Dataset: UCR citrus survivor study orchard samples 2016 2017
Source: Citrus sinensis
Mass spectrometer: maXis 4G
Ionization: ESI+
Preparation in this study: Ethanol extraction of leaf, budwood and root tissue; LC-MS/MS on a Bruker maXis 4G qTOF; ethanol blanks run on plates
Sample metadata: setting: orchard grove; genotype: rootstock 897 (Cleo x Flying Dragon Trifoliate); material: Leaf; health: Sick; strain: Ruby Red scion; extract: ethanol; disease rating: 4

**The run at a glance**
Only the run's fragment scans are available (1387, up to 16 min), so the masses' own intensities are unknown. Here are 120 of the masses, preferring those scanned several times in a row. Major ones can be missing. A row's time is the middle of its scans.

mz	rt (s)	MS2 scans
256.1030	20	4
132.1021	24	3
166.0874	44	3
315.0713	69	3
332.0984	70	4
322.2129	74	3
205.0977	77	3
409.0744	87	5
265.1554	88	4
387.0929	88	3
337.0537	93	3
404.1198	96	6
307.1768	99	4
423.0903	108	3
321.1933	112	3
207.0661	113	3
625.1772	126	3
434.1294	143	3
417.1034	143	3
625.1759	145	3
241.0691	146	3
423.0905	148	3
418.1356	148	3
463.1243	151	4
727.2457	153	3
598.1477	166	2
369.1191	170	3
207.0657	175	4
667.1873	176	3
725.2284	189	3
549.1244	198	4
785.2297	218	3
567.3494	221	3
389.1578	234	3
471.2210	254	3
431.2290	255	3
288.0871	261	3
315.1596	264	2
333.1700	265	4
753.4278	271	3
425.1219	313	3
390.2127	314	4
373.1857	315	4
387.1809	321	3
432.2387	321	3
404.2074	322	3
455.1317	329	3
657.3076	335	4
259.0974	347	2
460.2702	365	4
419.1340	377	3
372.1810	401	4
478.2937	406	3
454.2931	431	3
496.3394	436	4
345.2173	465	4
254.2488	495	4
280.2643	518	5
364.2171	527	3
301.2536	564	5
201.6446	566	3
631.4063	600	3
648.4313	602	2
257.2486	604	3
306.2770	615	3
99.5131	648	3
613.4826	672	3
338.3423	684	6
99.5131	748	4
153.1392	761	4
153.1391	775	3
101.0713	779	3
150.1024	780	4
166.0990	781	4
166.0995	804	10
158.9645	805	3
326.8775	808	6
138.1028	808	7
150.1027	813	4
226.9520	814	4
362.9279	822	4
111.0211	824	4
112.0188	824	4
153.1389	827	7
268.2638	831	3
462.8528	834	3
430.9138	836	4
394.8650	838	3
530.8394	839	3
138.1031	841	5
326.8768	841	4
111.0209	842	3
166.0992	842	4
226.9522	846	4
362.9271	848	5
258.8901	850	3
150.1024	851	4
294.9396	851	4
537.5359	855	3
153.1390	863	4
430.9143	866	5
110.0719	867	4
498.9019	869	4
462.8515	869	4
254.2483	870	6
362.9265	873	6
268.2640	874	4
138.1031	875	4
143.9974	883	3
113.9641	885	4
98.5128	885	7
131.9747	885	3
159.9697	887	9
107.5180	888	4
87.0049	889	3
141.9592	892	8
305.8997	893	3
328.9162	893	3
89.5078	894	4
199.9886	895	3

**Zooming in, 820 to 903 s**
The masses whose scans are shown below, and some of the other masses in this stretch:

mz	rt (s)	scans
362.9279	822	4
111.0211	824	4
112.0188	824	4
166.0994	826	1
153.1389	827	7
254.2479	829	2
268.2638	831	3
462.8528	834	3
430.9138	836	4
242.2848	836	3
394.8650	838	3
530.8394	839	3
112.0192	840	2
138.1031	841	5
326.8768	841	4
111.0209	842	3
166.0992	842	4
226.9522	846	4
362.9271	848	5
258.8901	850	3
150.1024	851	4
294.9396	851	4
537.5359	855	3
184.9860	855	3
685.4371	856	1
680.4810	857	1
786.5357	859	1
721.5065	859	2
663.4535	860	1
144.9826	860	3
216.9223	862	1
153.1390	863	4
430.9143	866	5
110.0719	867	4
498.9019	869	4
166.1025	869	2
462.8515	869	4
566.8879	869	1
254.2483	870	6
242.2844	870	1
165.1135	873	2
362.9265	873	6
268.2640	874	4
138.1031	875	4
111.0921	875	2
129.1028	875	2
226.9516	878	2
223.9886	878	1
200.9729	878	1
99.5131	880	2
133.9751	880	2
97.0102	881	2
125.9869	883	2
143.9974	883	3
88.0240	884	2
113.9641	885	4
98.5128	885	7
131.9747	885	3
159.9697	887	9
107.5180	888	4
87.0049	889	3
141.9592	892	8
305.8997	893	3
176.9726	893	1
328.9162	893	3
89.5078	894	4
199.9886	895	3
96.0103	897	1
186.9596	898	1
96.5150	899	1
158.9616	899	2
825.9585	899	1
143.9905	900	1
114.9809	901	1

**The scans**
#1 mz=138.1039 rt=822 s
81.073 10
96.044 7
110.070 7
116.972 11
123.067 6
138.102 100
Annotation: Ion formula probably C7H12N3+. This scan alone may not settle the call.

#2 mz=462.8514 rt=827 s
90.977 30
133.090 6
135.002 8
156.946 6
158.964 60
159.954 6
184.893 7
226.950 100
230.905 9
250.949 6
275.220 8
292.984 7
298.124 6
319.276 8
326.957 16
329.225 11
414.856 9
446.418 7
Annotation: Reads as inorganic or metal-containing ion. Confidence 0.80.

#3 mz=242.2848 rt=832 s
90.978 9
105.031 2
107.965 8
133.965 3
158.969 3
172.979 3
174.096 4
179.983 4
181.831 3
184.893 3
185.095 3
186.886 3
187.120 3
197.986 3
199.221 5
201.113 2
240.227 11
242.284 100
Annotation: Ion formula probably C16H36N+. This scan alone may not settle the call.

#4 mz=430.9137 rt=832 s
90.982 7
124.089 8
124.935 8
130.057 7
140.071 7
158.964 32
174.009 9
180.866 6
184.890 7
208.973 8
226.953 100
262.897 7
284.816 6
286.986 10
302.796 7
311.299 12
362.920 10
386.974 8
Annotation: Reads as salt cluster ion. This scan alone may not settle the call. Confidence 0.74.

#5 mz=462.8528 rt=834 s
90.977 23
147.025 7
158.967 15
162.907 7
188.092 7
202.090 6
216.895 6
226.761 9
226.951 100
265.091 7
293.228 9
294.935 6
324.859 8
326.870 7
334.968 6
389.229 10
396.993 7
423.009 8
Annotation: Ion formula probably C17H7BrCl2KO4+. This scan alone may not settle the call.

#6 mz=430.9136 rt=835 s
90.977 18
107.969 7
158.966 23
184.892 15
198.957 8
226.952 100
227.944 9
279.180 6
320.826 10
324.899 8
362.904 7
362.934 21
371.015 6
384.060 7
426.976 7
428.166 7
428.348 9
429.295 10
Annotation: Reads as salt cluster ion. This scan alone may not settle the call. Confidence 0.75.

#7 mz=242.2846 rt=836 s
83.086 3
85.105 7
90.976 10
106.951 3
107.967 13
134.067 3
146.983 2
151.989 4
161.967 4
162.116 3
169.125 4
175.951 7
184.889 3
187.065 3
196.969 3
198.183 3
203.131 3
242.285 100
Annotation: Ion formula probably C16H36N+.

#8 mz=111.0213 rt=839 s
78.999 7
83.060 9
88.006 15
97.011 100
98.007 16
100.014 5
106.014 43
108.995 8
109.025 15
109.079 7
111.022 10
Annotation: Ion formula probably C2H8O3P+. This scan alone may not settle the call. Much of the strong signal is not assigned to this ion.

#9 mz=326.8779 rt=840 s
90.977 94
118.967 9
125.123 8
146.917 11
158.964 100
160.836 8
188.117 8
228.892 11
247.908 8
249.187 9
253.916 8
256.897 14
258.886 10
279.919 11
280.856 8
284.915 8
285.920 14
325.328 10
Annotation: Likely salt cluster ion: C2H6O6Cl2Na4K+. This scan alone may not settle the call. Confidence 0.93.

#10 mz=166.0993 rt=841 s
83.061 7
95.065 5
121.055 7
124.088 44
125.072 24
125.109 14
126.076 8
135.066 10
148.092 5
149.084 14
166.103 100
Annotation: Neutral losses: C2H2O to 124.088. Small ions: 83.061 C4H7N2+.

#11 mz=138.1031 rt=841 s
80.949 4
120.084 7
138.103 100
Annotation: Ion formula probably C7H12N3+. This scan alone may not settle the call.

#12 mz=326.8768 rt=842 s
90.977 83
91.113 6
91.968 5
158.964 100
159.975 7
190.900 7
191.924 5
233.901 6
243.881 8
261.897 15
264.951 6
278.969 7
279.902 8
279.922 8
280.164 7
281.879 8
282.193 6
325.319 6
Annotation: Likely salt cluster ion: C2H6O6Cl2Na4K+. This scan alone may not settle the call. Confidence 0.93.

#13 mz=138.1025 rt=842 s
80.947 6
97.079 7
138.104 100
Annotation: Composition C7H12N3+; not identified further. This scan alone may not settle the call.

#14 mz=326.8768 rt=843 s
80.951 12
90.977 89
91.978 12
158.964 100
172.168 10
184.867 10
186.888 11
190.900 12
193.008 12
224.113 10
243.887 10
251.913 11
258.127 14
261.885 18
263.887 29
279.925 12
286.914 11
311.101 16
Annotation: Reads as inorganic or metal-containing ion. This scan alone may not settle the call. Confidence 0.78.

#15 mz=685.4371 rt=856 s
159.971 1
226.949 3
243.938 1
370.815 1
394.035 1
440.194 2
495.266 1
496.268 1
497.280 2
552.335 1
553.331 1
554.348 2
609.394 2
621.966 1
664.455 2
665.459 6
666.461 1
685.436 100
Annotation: Ion formula probably C42H63NaO4P+. Another ion of the same compound would help confirm this.

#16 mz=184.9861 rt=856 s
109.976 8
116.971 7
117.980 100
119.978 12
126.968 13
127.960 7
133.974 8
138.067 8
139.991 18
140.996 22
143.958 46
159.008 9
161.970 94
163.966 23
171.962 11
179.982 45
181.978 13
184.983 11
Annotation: Reads as inorganic or metal-containing ion. Confidence 0.80.

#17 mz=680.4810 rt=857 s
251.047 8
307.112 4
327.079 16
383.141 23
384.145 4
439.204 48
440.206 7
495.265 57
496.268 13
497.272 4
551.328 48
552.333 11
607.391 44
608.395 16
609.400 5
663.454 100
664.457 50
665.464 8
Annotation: Likely Tris(2,4-di-tert-butylphenyl)phosphate, CC(C)(C)c1ccc(OP(=O)(Oc2ccc(C(C)(C)C)cc2C(C)(C)C)Oc2ccc(C(C)(C)C)cc2C(C)(C)C)c(C(C)(C)C)c1 (C42H63O4P, [M+NH4]+). Confidence 0.83. Likely class: Organic phosphoric acids and derivatives.
Possible structures for C42H63O4P [M+NH4]+ (probability):
- Tris(2,4-di-tert-butylphenyl)phosphate, CC(C)(C)c1ccc(OP(=O)(Oc2ccc(C(C)(C)C)cc2C(C)(C)C)Oc2ccc(C(C)(C)C)cc2C(C)(C)C)c(C(C)(C)C)c1, p=83%
- something else, p=17%
Peak assignments:
- 307.112 C23H15O+
- 383.141 C22H24O4P+
- 439.204 C26H32O4P+
- 495.265 C30H40O4P+
- 551.328 C34H48O4P+
- 607.391 C38H56O4P+ (C4H11N lost)
- 663.454 C42H64O4P+ (NH3 lost)

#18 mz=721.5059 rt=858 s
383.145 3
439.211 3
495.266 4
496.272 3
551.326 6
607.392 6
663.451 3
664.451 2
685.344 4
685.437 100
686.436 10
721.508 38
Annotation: Ion formula probably C44H70N2O4P+. Another ion of the same compound would help confirm this. Much of the strong signal is not assigned to this ion.

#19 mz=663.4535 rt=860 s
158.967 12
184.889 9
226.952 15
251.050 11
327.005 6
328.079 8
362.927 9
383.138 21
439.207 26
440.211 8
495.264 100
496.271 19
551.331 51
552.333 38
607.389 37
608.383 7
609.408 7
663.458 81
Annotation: Appears at about the same time as scan 17, and together they fit one molecule, C42H63O4P, as [M+NH4]+ there and [M+H]+ here. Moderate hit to Tris(2,4-di-tert-butylphenyl)phosphate, c1c(C(C)(C)C)ccc(OP(=O)(Oc2ccc(C(C)(C)C)cc2C(C)(C)C)Oc2ccc(C(C)(C)C)cc2C(C)(C)C)c1C(C)(C)C; C42H63O4P as [M+H]+. The formula is firmer than the structure.
Peak assignments:
- 383.138 C22H24O4P+
- 495.264 C30H40O4P+
- 551.331 C34H48O4P+
- 607.389 C38H56O4P+ (C4H8 lost)
- 663.458 C42H64O4P+ precursor

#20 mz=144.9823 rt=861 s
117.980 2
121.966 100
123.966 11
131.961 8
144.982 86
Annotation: Reads as inorganic or metal-containing ion. Confidence 0.80.

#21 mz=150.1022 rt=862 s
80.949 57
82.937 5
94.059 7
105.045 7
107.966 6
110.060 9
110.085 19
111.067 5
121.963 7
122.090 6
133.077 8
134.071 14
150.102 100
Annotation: Ion formula probably C8H12N3+. This scan alone may not settle the call.

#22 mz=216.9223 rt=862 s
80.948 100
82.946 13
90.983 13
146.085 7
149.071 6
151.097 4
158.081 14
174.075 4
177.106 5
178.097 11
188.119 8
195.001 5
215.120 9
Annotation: Likely salt cluster ion: C2O2ClF3Na3+. This scan alone may not settle the call. Confidence 0.95.

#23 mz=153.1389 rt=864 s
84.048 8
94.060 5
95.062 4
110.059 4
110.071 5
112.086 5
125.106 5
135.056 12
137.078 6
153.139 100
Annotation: Ion formula probably C9H17N2+.

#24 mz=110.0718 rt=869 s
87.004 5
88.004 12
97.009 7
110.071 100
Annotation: C5H8N3+; most likely C5H7N3 as [M+H]+. No structure assigned.

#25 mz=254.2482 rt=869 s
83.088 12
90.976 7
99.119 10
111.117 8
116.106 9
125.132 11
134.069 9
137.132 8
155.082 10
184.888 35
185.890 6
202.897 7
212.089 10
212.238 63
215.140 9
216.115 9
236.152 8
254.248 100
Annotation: Ion formula probably C16H32NO+.

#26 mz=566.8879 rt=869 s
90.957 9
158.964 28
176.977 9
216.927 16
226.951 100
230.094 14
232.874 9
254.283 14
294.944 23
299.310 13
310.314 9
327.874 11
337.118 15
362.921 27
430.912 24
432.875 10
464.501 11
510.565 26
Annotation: Reads as salt cluster ion. This scan alone may not settle the call. Confidence 0.75.

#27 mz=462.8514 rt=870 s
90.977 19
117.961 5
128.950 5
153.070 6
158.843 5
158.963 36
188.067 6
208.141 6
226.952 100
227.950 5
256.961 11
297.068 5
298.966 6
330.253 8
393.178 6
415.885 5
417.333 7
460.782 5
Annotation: Reads as inorganic or metal-containing ion. This scan alone may not settle the call. Confidence 0.78.

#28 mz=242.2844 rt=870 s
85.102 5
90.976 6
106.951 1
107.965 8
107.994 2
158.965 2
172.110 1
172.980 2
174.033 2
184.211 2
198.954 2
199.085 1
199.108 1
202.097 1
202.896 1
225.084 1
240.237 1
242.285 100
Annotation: Ion formula probably C16H36N+.

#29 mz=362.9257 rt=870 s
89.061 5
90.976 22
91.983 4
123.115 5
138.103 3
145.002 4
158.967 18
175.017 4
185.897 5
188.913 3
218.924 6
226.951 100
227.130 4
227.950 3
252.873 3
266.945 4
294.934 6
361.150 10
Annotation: Reads as salt cluster ion. Confidence 0.80.

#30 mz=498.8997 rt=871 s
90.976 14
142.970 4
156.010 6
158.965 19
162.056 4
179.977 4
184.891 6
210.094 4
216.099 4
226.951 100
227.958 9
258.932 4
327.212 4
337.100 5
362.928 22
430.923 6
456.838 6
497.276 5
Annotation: Reads as salt cluster ion. Confidence 0.80.

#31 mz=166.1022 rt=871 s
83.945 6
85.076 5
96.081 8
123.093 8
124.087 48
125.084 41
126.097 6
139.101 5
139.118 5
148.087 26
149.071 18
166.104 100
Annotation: Unknown.

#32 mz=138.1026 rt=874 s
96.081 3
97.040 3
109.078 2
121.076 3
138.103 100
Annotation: C7H12N3+; most likely C7H11N3 as [M+H]+. No structure assigned. Confidence 0.90.
Possible structures for C7H11N3 [M+H]+ (probability):
- 2,5-dimethyl-1,3-diazepin-5-amine, CC1=NC=CC(C)(N)C=N1, p=18%
- 2-(4H-1,3-diazepin-7-yl)ethanamine, NCCC1=NC=NCC=C1, p=11%
- 4,5,6-trimethylpyrimidin-2-amine, Cc1nc(N)nc(C)c1C, p=8%
- something else, p=63%
Peak assignments:
- 96.081 C6H10N+ (CH2N2 lost)
- 121.076 C7H9N2+ (NH3 lost)
- 138.103 C7H12N3+ precursor

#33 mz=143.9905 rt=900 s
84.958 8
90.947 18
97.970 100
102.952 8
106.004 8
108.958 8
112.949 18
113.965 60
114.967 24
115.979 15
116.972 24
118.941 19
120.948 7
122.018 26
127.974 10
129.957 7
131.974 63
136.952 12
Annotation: Reads as inorganic or metal-containing ion. Confidence 0.80.

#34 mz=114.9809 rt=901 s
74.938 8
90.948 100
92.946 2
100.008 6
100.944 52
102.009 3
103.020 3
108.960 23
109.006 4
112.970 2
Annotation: Reads as inorganic or metal-containing ion. Confidence 0.80.

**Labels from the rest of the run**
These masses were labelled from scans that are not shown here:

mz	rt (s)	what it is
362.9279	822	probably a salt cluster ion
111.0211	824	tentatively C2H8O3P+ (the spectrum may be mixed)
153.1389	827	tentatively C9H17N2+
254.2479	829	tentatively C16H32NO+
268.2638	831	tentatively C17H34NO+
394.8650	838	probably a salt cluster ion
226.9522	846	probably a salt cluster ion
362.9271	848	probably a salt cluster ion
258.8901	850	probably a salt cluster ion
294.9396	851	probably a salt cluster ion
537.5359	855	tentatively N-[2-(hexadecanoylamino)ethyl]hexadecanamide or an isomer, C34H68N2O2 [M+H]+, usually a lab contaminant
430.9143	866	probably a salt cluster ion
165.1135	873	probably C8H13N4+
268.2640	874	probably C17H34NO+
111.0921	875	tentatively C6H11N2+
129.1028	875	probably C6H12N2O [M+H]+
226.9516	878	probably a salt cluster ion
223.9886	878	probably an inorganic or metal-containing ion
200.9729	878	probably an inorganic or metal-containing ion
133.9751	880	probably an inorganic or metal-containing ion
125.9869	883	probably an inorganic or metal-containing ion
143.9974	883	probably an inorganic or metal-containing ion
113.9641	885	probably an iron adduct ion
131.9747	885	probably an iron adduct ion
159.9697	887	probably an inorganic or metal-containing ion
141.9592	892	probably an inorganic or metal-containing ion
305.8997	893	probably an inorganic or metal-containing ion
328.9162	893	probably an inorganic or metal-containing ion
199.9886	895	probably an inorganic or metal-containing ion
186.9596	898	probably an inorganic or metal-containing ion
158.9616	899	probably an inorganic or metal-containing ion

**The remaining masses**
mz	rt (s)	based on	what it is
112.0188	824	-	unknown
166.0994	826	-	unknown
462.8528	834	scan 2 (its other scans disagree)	probably an inorganic or metal-containing ion
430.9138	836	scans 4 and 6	probably a salt cluster ion
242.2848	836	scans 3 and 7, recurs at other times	tentatively C16H36N+ (perhaps background, or a peak's tail)
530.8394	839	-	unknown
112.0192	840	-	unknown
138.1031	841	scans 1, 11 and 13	tentatively C7H12N3+
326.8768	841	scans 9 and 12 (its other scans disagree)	probably a salt cluster ion
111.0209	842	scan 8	tentatively C2H8O3P+ (the spectrum may be mixed)
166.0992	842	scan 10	unknown
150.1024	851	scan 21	tentatively C8H12N3+
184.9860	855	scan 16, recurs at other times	probably an inorganic or metal-containing ion (perhaps background, or a peak's tail)
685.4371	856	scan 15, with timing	probably [M+Na]+ of the molecule that gives 680.4810 (likely Tris(2,4-di-tert-butylphenyl)phosphate), usually a lab contaminant
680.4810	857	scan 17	likely Tris(2,4-di-tert-butylphenyl)phosphate, C42H63O4P [M+NH4]+, usually a lab contaminant
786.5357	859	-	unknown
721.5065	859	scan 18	tentatively C44H70N2O4P+ (the spectrum may be mixed)
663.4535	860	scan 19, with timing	probably [M+H]+ of the molecule that gives 680.4810 (likely Tris(2,4-di-tert-butylphenyl)phosphate), usually a lab contaminant
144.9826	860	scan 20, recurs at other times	probably an inorganic or metal-containing ion (perhaps background, or a peak's tail)
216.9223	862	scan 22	probably a salt cluster ion
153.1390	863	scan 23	tentatively C9H17N2+
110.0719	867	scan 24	probably C5H7N3 [M+H]+
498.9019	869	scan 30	probably a salt cluster ion
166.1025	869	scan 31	unknown
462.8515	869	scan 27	probably an inorganic or metal-containing ion
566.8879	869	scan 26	probably a salt cluster ion
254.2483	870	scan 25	tentatively C16H32NO+
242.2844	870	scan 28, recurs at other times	tentatively C16H36N+ (perhaps background, or a peak's tail)
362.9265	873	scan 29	probably a salt cluster ion
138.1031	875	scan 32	probably C7H11N3 [M+H]+
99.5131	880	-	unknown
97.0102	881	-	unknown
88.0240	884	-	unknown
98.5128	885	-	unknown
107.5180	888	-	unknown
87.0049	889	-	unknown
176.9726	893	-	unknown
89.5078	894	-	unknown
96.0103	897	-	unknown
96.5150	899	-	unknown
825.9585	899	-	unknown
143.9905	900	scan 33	probably an inorganic or metal-containing ion
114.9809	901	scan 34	probably an inorganic or metal-containing ion

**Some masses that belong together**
- At 857 s, 3 masses probably come from one molecule, likely Tris(2,4-di-tert-butylphenyl)phosphate (C42H63O4P), usually a lab contaminant: 680.4810 [M+NH4]+, 663.4535 [M+H]+ and 685.4371 [M+Na]+.